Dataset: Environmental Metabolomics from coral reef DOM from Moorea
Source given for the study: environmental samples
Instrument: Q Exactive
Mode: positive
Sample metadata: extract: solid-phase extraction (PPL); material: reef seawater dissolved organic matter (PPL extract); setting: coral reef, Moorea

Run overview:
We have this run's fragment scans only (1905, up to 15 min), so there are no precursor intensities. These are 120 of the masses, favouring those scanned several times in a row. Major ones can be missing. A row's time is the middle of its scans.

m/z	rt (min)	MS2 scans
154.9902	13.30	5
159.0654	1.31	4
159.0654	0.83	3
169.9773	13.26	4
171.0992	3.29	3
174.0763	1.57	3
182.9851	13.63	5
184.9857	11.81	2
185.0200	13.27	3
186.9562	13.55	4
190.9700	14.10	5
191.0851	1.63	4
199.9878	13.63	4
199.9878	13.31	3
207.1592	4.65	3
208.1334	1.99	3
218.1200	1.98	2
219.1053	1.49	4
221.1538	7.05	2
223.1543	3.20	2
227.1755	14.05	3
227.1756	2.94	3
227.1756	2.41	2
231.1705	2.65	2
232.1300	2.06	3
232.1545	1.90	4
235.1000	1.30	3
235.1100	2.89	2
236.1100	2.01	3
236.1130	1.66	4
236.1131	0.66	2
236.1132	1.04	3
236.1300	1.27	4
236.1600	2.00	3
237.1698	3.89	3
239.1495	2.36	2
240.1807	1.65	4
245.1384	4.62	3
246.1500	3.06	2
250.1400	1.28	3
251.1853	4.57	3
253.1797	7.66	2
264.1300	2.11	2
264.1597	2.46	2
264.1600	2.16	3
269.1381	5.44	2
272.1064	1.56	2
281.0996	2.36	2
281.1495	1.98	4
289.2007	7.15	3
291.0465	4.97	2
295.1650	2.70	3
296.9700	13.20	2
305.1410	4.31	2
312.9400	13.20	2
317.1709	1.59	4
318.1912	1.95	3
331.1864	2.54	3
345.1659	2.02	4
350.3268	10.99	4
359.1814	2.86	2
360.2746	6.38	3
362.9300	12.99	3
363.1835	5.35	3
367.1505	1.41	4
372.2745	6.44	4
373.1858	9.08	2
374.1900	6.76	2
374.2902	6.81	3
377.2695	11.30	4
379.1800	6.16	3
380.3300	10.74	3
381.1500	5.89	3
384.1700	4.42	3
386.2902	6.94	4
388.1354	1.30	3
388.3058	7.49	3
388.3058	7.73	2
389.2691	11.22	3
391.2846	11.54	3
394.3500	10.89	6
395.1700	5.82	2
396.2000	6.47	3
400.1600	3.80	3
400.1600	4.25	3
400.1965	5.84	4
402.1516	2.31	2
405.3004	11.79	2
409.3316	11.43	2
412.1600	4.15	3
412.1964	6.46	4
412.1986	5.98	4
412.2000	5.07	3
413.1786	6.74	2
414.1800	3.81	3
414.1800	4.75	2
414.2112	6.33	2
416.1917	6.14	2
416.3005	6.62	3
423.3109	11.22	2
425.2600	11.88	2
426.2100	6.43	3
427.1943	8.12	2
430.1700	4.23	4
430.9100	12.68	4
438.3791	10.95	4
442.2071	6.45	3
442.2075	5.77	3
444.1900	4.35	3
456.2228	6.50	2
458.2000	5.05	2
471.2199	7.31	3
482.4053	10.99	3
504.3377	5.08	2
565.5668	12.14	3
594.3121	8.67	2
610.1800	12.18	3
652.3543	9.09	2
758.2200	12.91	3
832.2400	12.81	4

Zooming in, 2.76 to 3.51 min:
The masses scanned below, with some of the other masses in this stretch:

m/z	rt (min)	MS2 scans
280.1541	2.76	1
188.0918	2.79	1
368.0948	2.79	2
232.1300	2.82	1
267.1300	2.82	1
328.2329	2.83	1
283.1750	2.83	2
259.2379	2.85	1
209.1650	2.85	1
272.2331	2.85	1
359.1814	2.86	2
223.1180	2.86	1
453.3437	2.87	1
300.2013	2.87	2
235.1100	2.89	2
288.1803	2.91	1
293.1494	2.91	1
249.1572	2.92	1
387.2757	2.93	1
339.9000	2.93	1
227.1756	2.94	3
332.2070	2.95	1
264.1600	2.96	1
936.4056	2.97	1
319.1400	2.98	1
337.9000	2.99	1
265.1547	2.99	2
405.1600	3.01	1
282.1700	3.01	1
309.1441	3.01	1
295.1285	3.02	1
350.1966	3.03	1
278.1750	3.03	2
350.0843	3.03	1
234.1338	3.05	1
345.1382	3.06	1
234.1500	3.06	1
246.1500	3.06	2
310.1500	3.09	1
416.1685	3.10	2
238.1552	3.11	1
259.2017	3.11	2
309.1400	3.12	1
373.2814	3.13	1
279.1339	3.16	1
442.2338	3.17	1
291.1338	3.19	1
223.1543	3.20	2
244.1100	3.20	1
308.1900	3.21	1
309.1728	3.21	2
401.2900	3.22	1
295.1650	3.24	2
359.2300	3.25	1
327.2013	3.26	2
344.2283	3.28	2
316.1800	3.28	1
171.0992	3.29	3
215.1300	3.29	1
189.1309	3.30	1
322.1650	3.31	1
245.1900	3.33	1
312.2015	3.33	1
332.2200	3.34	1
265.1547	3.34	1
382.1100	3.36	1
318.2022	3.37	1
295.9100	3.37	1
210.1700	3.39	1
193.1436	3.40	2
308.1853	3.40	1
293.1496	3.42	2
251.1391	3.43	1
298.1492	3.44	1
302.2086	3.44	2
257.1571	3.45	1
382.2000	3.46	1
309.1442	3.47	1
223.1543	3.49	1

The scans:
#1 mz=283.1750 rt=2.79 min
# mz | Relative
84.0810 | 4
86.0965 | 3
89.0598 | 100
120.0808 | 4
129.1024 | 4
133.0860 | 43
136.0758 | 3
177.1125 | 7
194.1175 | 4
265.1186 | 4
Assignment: Hexaethylene glycol, C12H26O7, [M+H]+, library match (level 2). SMILES OCCOCCOCCOCCOCCOCCO. Belongs to Organooxygen compounds.
Annotated peaks: 89.0598 C4H9O2+ from *CCOCCO; 133.0860 C6H13O3+ from *CCOCCOCCO; 177.1125 C8H17O4+ from *CCOCCOCCOCCO

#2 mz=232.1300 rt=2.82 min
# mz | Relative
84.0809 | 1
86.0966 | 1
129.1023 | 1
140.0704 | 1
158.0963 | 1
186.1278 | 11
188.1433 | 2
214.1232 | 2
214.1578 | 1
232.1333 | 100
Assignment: Low-mass fragments fit 158.0963 C11H12N+, 140.0704 C7H10NO2+, 129.1023 C6H13N2O+, 86.0966 C5H12N+, 84.0809 C5H10N+.

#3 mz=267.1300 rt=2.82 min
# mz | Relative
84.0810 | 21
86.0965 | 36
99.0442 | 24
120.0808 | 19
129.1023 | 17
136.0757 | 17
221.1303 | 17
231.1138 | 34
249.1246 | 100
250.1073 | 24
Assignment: Low-mass fragments fit 129.1023 C6H13N2O+, 99.0442 C5H7O2+, 86.0965 C5H12N+, 84.0810 C5H10N+.

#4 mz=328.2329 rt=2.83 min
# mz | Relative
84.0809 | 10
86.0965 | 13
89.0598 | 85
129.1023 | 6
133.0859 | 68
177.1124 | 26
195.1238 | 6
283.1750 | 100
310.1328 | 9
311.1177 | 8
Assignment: C14H34NO7+; most likely C14H30O7 as [M+NH4]+. No structure assigned. (p = 0.95).
Annotated peaks: 89.0598 C4H9O2+; 133.0859 C6H13O3+; 177.1124 C8H17O4+; 283.1750 C12H27O7+

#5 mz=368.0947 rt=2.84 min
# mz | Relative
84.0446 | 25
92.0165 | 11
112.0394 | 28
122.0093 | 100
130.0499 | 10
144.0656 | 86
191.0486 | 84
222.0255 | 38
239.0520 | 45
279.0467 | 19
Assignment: C12H22N3O6S2+; most likely C12H21N3O6S2 as [M+H]+. No structure assigned. (p = 0.91).
Annotated peaks: 84.0446 C4H6NO+; 92.0165 C2H6NOS+; 112.0394 C5H6NO2+; 130.0499 C5H8NO3+; 144.0656 C6H10NO3+; 191.0486 C6H11N2O3S+; 222.0255 C7H12NO3S2+; 239.0520 C7H15N2O3S2+; 279.0467 C9H15N2O4S2+

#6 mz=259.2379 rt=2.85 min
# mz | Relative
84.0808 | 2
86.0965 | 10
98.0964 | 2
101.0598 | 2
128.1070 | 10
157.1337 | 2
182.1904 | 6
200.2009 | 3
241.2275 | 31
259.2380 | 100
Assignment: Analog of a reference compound (CC(=O)NCCCCCNC(C)CO); mass difference +56.0626, +C4H8. Ion C14H31N2O2+, neutral C14H30N2O2. The scaffold is a hypothesis.
Annotated peaks: 84.0808 C5H10N+; 86.0965 C5H12N+; 128.1070 C7H14NO+; 182.1904 C12H24N+; 200.2009 C12H26NO+; 241.2275 C14H29N2O+; 259.2380 C14H31N2O2+ (precursor)

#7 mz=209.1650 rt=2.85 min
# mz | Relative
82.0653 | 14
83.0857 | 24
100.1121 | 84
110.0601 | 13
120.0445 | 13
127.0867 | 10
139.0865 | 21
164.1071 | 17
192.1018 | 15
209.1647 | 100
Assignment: Composition C12H21N2O+; not identified further. (p = 0.91).
Annotated peaks: 82.0653 C5H8N+; 83.0857 C6H11+; 100.1121 C6H14N+; 110.0601 C6H8NO+; 127.0867 C6H11N2O+; 139.0865 C7H11N2O+; 164.1071 C10H14NO+; 209.1647 C12H21N2O+ (precursor)

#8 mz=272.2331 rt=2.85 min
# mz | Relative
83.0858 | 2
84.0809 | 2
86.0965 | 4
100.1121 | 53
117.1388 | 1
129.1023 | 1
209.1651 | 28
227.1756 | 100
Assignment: Mass differences fit C2H7N to 227.1756. Tentative formulas, best first: C14H30N3O2+ 0.87. The first would be C14H29N3O2 as [M+H]+. Assuming C14H30N3O2+: assigned ions: 227.1756 C12H23N2O2+, 209.1651 C12H21N2O+, 100.1121 C6H14N+, 86.0965 C5H12N+.

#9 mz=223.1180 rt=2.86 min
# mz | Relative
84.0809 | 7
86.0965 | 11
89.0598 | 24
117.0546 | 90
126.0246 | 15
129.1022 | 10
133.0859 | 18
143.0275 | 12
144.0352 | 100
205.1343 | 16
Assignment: Low-mass fragments fit 133.0859 C6H13O3+, 129.1022 C6H13N2O+, 117.0546 C5H9O3+, 89.0598 C4H9O2+, 86.0965 C5H12N+, 84.0809 C5H10N+.

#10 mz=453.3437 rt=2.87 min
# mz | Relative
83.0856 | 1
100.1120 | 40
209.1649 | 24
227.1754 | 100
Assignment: Composition C24H45N4O4+; not identified further. (p = 0.91).
Annotated peaks: 100.1120 C6H14N+; 209.1649 C12H21N2O+; 227.1754 C12H23N2O2+

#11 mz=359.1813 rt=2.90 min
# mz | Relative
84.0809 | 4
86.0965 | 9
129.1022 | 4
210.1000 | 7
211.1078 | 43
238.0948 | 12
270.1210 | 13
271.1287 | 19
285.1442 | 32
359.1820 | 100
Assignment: C16H27N2O7+; most likely C16H26N2O7 as [M+H]+. No structure assigned. (p = 0.76). Likely class: Carboxylic acids and derivatives.
Annotated peaks: 84.0809 C5H10N+; 86.0965 C5H12N+; 129.1022 C6H13N2O+; 210.1000 C10H14N2O3+•; 211.1078 C10H15N2O3+; 238.0948 C11H14N2O4+•; 270.1210 C12H18N2O5+•; 271.1287 C12H19N2O5+; 285.1442 C13H21N2O5+; 359.1820 C16H27N2O7+ (precursor)

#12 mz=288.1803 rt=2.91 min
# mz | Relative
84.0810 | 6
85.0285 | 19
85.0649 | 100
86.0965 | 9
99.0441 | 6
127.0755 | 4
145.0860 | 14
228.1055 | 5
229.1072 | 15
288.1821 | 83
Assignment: Composition C14H26NO5+; not identified further. (p = 1.00).
Annotated peaks: 84.0810 C5H10N+; 85.0285 C4H5O2+; 85.0649 C5H9O+; 86.0965 C5H12N+; 99.0441 C5H7O2+; 127.0755 C7H11O2+; 145.0860 C7H13O3+; 229.1072 C11H17O5+; 288.1821 C14H26NO5+ (precursor)

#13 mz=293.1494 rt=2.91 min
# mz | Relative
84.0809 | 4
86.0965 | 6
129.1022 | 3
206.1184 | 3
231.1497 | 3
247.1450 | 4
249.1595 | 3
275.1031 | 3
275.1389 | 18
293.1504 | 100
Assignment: Composition C15H21N2O4+; not identified further. (p = 0.97).
Annotated peaks: 84.0809 C5H10N+; 86.0965 C5H12N+; 129.1022 C6H13N2O+; 206.1184 C12H16NO2+; 231.1497 C14H19N2O+; 247.1450 C14H19N2O2+; 249.1595 C14H21N2O2+; 275.1389 C15H19N2O3+; 293.1504 C15H21N2O4+ (precursor)

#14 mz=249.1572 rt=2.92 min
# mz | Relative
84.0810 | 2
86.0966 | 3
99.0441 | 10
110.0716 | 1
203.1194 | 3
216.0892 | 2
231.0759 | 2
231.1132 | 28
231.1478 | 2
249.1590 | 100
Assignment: Low-mass fragments fit 99.0441 C5H7O2+, 86.0966 C5H12N+, 84.0810 C5H10N+.

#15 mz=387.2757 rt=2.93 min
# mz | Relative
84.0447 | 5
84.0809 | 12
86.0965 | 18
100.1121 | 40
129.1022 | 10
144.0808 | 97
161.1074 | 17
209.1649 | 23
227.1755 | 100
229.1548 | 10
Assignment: C22H35N4O2+; most likely C22H34N4O2 as [M+H]+. No structure assigned. (p = 0.97). Likely class: Indoles and derivatives.
Annotated peaks: 84.0447 C4H6NO+; 84.0809 C5H10N+; 86.0965 C5H12N+; 100.1121 C6H14N+; 129.1022 C6H13N2O+; 144.0808 C10H10N+; 161.1074 C10H13N2+; 209.1649 C12H21N2O+; 227.1755 C12H23N2O2+

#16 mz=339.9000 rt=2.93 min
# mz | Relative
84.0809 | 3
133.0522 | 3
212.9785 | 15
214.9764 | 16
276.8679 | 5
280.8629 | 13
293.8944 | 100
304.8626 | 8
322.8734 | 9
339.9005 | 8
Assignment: Reads as inorganic or metal-containing ion. (p = 0.80)

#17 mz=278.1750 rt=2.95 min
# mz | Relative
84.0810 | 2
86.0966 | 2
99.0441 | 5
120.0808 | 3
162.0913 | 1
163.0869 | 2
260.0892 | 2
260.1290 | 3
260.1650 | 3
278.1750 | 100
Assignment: C16H24NO3+; most likely C16H23NO3 as [M+H]+. No structure assigned. (p = 0.72).
Annotated peaks: 84.0810 C5H10N+; 86.0966 C5H12N+; 99.0441 C5H7O2+; 120.0808 C8H10N+; 162.0913 C10H12NO+; 260.1650 C16H22NO2+; 278.1750 C16H24NO3+ (precursor)

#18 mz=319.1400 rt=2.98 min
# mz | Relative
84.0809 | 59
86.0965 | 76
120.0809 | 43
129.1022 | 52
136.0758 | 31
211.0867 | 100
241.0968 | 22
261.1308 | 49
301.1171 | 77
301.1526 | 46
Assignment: Low-mass fragments fit 136.0758 C8H10NO+, 129.1022 C6H13N2O+, 120.0809 C8H10N+, 86.0965 C5H12N+, 84.0809 C5H10N+.

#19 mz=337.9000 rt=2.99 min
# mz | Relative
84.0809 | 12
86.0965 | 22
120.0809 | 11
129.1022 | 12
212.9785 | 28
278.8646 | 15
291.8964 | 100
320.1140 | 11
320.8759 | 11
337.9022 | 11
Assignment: Tentatively 3,5-Dibromo-L-tyrosine, NC(Cc1cc(Br)c(O)c(Br)c1)C(=O)O or a related isomer (C9H9Br2NO3, [M+H]+). (p = 0.54).
Annotated peaks: 84.0809 C5H10N+; 120.0809 C8H10N+; 212.9785 C8H8BrNO+•; 278.8646 C7H5Br2O2+; 291.8964 C8H8Br2NO+; 320.8759 C9H7Br2O3+; 337.9022 C9H10Br2NO3+ (precursor)

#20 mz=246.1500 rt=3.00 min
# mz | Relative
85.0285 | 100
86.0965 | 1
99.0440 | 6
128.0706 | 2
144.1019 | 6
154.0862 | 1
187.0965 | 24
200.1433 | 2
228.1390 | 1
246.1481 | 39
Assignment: Ion formula probably C15H20NO2+. (p = 0.88).
Annotated peaks: 85.0285 C4H5O2+; 99.0440 C5H7O2+; 144.1019 C7H14NO2+; 246.1481 C15H20NO2+ (precursor)

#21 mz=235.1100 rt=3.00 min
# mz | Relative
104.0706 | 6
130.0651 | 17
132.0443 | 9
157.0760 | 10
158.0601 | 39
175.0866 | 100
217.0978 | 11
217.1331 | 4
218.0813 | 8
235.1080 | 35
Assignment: C12H15N2O3+; most likely C12H14N2O3 as [M+H]+. No structure assigned. (p = 0.87).
Annotated peaks: 104.0706 C4H10NO2+; 130.0651 C9H8N+; 132.0443 C8H6NO+; 157.0760 C10H9N2+; 158.0601 C10H8NO+; 175.0866 C10H11N2O+; 217.0978 C12H13N2O2+; 218.0813 C12H12NO3+; 235.1080 C12H15N2O3+ (precursor)

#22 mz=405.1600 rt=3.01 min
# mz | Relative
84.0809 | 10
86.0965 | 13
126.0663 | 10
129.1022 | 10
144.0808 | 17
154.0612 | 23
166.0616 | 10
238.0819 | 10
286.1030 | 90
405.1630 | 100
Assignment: Low-mass fragments fit 154.0612 C6H8N3O2+, 144.0808 C10H10N+, 129.1022 C6H13N2O+, 126.0663 C5H8N3O+, 86.0965 C5H12N+, 84.0809 C5H10N+.

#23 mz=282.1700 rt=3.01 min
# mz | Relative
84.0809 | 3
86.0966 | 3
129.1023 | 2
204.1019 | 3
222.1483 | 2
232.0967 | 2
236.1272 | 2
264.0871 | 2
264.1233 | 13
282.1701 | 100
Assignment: C15H24NO4+; most likely C15H23NO4 as [M+H]+. No structure assigned.

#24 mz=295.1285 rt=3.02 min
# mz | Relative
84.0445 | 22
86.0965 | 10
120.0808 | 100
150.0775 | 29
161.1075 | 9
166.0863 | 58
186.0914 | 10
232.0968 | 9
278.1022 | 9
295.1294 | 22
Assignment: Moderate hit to Glutamylphenylalanine, NC(CCC(=O)NC(Cc1ccccc1)C(=O)O)C(=O)O; C14H18N2O5 as [M+H]+. The formula is firmer than the structure. Belongs to Organic acids and derivatives > Carboxylic acids and derivatives.
Annotated peaks: 84.0445 C4H6NO+; 120.0808 C8H10N+; 166.0863 C9H12NO2+; 186.0914 C12H12NO+; 232.0968 C13H14NO3+; 278.1022 C14H16NO5+; 295.1294 C14H19N2O5+ (precursor)

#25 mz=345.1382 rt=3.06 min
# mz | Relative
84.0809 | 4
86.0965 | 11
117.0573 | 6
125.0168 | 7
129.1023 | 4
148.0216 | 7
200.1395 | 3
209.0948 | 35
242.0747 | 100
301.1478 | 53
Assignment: Ion formula probably C17H21N4O2S+. (p = 0.69).
Annotated peaks: 84.0809 C5H10N+; 86.0965 C5H12N+; 125.0168 C5H5N2S+; 129.1023 C6H13N2O+; 148.0216 C8H6NS+; 209.0948 C13H11N3+•; 242.0747 C13H12N3S+; 301.1478 C16H21N4S+
Structure candidates for C17H21N4O2S [M]+, most likely first: C[N+](C)(C)C(Cc1cnc(Sc2c[nH]c3ccccc23)[nH]1)C(=O)O (in silico) 0.15; other 0.85

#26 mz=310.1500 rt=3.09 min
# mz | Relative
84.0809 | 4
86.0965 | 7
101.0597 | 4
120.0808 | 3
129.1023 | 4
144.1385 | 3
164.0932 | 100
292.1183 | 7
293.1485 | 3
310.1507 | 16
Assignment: Composition C13H20N5O4+; not identified further. (p = 0.99).
Annotated peaks: 84.0809 C5H10N+; 86.0965 C5H12N+; 101.0597 C5H9O2+; 164.0932 C7H10N5+; 310.1507 C13H20N5O4+ (precursor)

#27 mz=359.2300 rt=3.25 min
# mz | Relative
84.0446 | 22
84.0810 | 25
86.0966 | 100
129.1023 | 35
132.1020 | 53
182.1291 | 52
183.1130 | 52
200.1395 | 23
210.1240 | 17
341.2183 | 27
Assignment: C16H31N4O5+; most likely C16H30N4O5 as [M+H]+. No structure assigned. (p = 0.97).
Annotated peaks: 84.0446 C4H6NO+; 84.0810 C5H10N+; 86.0966 C5H12N+; 129.1023 C6H13N2O+; 132.1020 C6H14NO2+; 182.1291 C9H16N3O+; 183.1130 C9H15N2O2+; 200.1395 C9H18N3O2+; 210.1240 C10H16N3O2+; 341.2183 C16H29N4O4+

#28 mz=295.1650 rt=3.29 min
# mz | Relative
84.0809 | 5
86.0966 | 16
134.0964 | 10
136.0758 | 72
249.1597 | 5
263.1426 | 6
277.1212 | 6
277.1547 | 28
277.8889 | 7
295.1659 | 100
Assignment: C15H23N2O4+; most likely C15H22N2O4 as [M+H]+. No structure assigned. (p = 0.97). Likely class: Carboxylic acids and derivatives.
Annotated peaks: 84.0809 C5H10N+; 86.0966 C5H12N+; 134.0964 C9H12N+; 136.0758 C8H10NO+; 249.1597 C14H21N2O2+; 277.1547 C15H21N2O3+; 295.1659 C15H23N2O4+ (precursor)

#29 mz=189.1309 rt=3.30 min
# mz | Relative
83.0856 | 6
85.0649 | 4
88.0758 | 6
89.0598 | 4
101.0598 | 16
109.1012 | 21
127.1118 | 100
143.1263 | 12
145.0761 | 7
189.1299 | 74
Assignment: Composition C10H21OS+; not identified further. (p = 0.96).
Annotated peaks: 83.0856 C6H11+; 85.0649 C5H9O+; 109.1012 C8H13+; 127.1118 C8H15O+; 189.1299 C10H21OS+ (precursor)
Structure candidates for C10H21OS [M]+, most likely first: CC(=O)CCCCCC[S+](C)C (in silico) 0.11; other 0.89

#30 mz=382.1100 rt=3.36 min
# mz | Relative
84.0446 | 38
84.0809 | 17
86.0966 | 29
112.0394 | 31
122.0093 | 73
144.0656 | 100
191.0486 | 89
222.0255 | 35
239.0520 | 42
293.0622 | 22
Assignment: C13H24N3O6S2+; most likely C13H23N3O6S2 as [M+H]+. No structure assigned. (p = 0.95). Likely class: Carboxylic acids and derivatives.
Annotated peaks: 84.0446 C4H6NO+; 84.0809 C5H10N+; 86.0966 C5H12N+; 112.0394 C5H6NO2+; 144.0656 C6H10NO3+; 191.0486 C6H11N2O3S+; 222.0255 C7H12NO3S2+; 239.0520 C7H15N2O3S2+; 293.0622 C10H17N2O4S2+

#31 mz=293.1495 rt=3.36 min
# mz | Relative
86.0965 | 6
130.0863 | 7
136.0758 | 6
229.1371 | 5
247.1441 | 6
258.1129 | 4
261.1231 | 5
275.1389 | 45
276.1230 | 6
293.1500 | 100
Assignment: Composition C15H21N2O4+; not identified further. (p = 1.00).
Annotated peaks: 86.0965 C5H12N+; 130.0863 C6H12NO2+; 136.0758 C8H10NO+; 247.1441 C14H19N2O2+; 258.1129 C15H16NO3+; 261.1231 C14H17N2O3+; 275.1389 C15H19N2O3+; 276.1230 C15H18NO4+; 293.1500 C15H21N2O4+ (precursor)

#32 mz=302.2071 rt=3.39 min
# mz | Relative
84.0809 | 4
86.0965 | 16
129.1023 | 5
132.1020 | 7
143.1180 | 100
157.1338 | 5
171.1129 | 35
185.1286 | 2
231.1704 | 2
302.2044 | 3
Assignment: C14H28N3O4+; most likely C14H27N3O4 as [M+H]+. No structure assigned. (p = 0.99).
Annotated peaks: 86.0965 C5H12N+; 129.1023 C6H13N2O+; 132.1020 C6H14NO2+; 143.1180 C7H15N2O+; 157.1338 C8H17N2O+; 171.1129 C8H15N2O2+; 302.2044 C14H28N3O4+ (precursor)
Structure candidates for C14H27N3O4 [M+H]+, most likely first: Ala-Val-Leu, CC(C)CC(NC(=O)C(NC(=O)C(C)N)C(C)C)C(=O)O 0.09; Ala-Val-Ile, CCC(C)C(NC(=O)C(NC(=O)C(C)N)C(C)C)C(=O)O 0.06; other 0.85

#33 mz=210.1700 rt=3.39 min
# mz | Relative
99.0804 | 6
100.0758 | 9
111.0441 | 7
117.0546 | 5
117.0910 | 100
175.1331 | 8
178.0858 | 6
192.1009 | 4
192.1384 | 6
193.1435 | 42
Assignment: C9H24NO4+; most likely C9H20O4 as [M+NH4]+. No structure assigned. (p = 0.96).
Annotated peaks: 99.0804 C6H11O+; 117.0910 C6H13O2+; 175.1331 C9H19O3+; 193.1435 C9H21O4+
Structure candidates for C9H20O4 [M+NH4]+, most likely first: 1-[2-(2-hydroxypropoxy)propoxy]propan-2-ol, CC(O)COCC(C)OCC(C)O 0.12; 3-[3-(3-hydroxypropoxy)propoxy]propan-1-ol, OCCCOCCCOCCCO 0.08; other 0.80

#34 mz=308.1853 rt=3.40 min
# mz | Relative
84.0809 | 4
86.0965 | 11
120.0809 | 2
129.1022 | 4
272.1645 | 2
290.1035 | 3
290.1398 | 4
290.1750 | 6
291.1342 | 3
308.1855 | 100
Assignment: Ion formula probably C17H26NO4+. (p = 0.72).
Annotated peaks: 84.0809 C5H10N+; 86.0965 C5H12N+; 120.0809 C8H10N+; 272.1645 C17H22NO2+; 290.1750 C17H24NO3+; 308.1855 C17H26NO4+ (precursor)

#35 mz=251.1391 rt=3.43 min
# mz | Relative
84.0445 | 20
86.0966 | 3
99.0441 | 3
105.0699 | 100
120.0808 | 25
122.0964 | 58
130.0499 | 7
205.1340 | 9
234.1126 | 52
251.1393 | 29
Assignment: C13H19N2O3+; most likely C13H18N2O3 as [M+H]+. No structure assigned. (p = 0.98). Likely class: Carboxylic acids and derivatives.
Annotated peaks: 84.0445 C4H6NO+; 105.0699 C8H9+; 120.0808 C8H10N+; 122.0964 C8H12N+; 130.0499 C5H8NO3+; 205.1340 C12H17N2O+; 234.1126 C13H16NO3+; 251.1393 C13H19N2O3+ (precursor)
Structure candidates for C13H18N2O3 [M+H]+, most likely first: 2-amino-5-oxo-5-(2-phenylethylamino)pentanoic acid, NC(CCC(=O)NCCc1ccccc1)C(=O)O (in silico) 0.23; other 0.77

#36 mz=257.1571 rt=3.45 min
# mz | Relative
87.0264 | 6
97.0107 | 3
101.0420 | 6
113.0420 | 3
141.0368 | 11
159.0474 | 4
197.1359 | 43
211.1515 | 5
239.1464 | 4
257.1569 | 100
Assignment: Composition C14H25O2S+; not identified further. (p = 0.98).
Annotated peaks: 87.0264 C4H7S+; 97.0107 C5H5S+; 101.0420 C5H9S+; 113.0420 C6H9S+; 141.0368 C7H9OS+; 159.0474 C7H11O2S+; 197.1359 C12H21S+; 211.1515 C13H23S+; 239.1464 C14H23OS+; 257.1569 C14H25O2S+ (precursor)

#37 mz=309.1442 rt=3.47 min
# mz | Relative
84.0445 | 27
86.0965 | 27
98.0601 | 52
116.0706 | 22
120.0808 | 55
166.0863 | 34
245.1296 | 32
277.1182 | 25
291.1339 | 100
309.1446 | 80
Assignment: C15H21N2O5+; most likely C15H20N2O5 as [M+H]+. No structure assigned. (p = 0.98). Likely class: Carboxylic acids and derivatives.
Annotated peaks: 84.0445 C4H6NO+; 86.0965 C5H12N+; 98.0601 C5H8NO+; 116.0706 C5H10NO2+; 120.0808 C8H10N+; 166.0863 C9H12NO2+; 277.1182 C14H17N2O4+; 291.1339 C15H19N2O4+; 309.1446 C15H21N2O5+ (precursor)

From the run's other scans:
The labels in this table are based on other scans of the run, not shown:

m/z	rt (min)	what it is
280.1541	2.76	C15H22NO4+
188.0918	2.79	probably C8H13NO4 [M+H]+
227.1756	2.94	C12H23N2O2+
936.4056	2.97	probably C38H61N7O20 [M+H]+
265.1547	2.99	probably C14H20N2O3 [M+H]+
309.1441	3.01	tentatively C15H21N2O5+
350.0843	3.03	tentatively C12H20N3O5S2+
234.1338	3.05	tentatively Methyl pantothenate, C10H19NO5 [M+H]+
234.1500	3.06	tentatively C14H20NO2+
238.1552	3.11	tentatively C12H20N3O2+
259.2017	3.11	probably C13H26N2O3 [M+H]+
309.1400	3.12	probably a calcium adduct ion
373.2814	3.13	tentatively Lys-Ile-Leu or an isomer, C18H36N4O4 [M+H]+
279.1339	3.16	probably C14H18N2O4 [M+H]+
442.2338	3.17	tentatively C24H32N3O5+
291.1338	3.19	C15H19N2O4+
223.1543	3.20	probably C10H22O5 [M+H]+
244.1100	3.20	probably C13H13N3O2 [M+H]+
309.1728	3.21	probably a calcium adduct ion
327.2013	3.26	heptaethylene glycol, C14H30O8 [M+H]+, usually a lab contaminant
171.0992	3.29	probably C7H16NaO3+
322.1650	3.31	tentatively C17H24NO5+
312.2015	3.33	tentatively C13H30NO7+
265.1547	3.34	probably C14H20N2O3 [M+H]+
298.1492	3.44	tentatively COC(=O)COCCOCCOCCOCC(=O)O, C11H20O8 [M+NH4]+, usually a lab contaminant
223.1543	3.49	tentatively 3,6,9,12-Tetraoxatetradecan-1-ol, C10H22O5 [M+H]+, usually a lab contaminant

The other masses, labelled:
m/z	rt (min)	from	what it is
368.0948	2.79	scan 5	probably C12H21N3O6S2 [M+H]+
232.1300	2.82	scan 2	no label
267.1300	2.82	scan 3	no label
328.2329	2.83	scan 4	probably C14H30O7 [M+NH4]+
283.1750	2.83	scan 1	putatively Hexaethylene glycol, C12H26O7 [M+H]+, usually a lab contaminant
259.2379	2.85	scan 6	C14H31N2O2+
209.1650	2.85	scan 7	C12H21N2O+
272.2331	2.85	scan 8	no label
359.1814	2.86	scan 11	probably C16H26N2O7 [M+H]+
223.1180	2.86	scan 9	no label
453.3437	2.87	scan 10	C24H45N4O4+
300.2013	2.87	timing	probably [M+NH4]+ of the molecule that gives 283.1750 (putatively Hexaethylene glycol), usually a lab contaminant
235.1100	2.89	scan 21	probably C12H14N2O3 [M+H]+
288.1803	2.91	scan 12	C14H26NO5+
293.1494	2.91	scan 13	C15H21N2O4+
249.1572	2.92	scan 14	no label
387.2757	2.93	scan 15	probably C22H34N4O2 [M+H]+
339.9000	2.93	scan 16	probably an inorganic or metal-containing ion
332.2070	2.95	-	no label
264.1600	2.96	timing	probably [M+H-H2O]+ of the molecule that gives 282.1700 (C15H23NO4)
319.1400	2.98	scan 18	no label
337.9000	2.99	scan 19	tentatively 3,5-Dibromo-L-tyrosine or an isomer, C9H9Br2NO3 [M+H]+
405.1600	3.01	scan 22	no label
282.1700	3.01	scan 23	probably C15H23NO4 [M+H]+
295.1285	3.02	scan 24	tentatively Glutamylphenylalanine or an isomer, C14H18N2O5 [M+H]+
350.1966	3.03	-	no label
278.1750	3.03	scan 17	probably C16H23NO3 [M+H]+
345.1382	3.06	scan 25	tentatively C17H21N4O2S+
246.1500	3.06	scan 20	tentatively C15H20NO2+
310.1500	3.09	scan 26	C13H20N5O4+
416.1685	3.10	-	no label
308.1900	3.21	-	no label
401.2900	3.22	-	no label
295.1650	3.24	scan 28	probably C15H22N2O4 [M+H]+
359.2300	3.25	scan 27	probably C16H30N4O5 [M+H]+
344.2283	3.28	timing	probably [M+NH4]+ of the molecule that gives 327.2013 (heptaethylene glycol), usually a lab contaminant
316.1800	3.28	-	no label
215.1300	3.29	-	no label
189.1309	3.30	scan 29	C10H21OS+
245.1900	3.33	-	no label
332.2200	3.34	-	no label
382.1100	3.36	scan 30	probably C13H23N3O6S2 [M+H]+
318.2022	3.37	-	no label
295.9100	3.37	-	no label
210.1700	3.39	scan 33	probably C9H20O4 [M+NH4]+
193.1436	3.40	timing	probably [M+H]+ of the molecule that gives 210.1700 (C9H20O4)
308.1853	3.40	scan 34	tentatively C17H26NO4+
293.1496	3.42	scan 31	C15H21N2O4+
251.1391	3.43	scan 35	probably C13H18N2O3 [M+H]+
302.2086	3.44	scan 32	probably C14H27N3O4 [M+H]+
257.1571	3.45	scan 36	C14H25O2S+
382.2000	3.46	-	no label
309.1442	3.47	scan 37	probably C15H20N2O5 [M+H]+

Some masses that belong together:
- At 2.83 min, 2 masses probably come from one molecule, putatively Hexaethylene glycol (C12H26O7), usually a lab contaminant: 283.1750 [M+H]+ and 300.2013 [M+NH4]+.
- At 3.01 min, 2 masses probably come from one molecule, C15H23NO4: 282.1700 [M+H]+ and 264.1600 [M+H-H2O]+.
- At 3.26 min, 2 masses probably come from one molecule, heptaethylene glycol (C14H30O8), usually a lab contaminant: 327.2013 [M+H]+ and 344.2283 [M+NH4]+.
- At 3.39 min, 2 masses probably come from one molecule, C9H20O4: 210.1700 [M+NH4]+ and 193.1436 [M+H]+.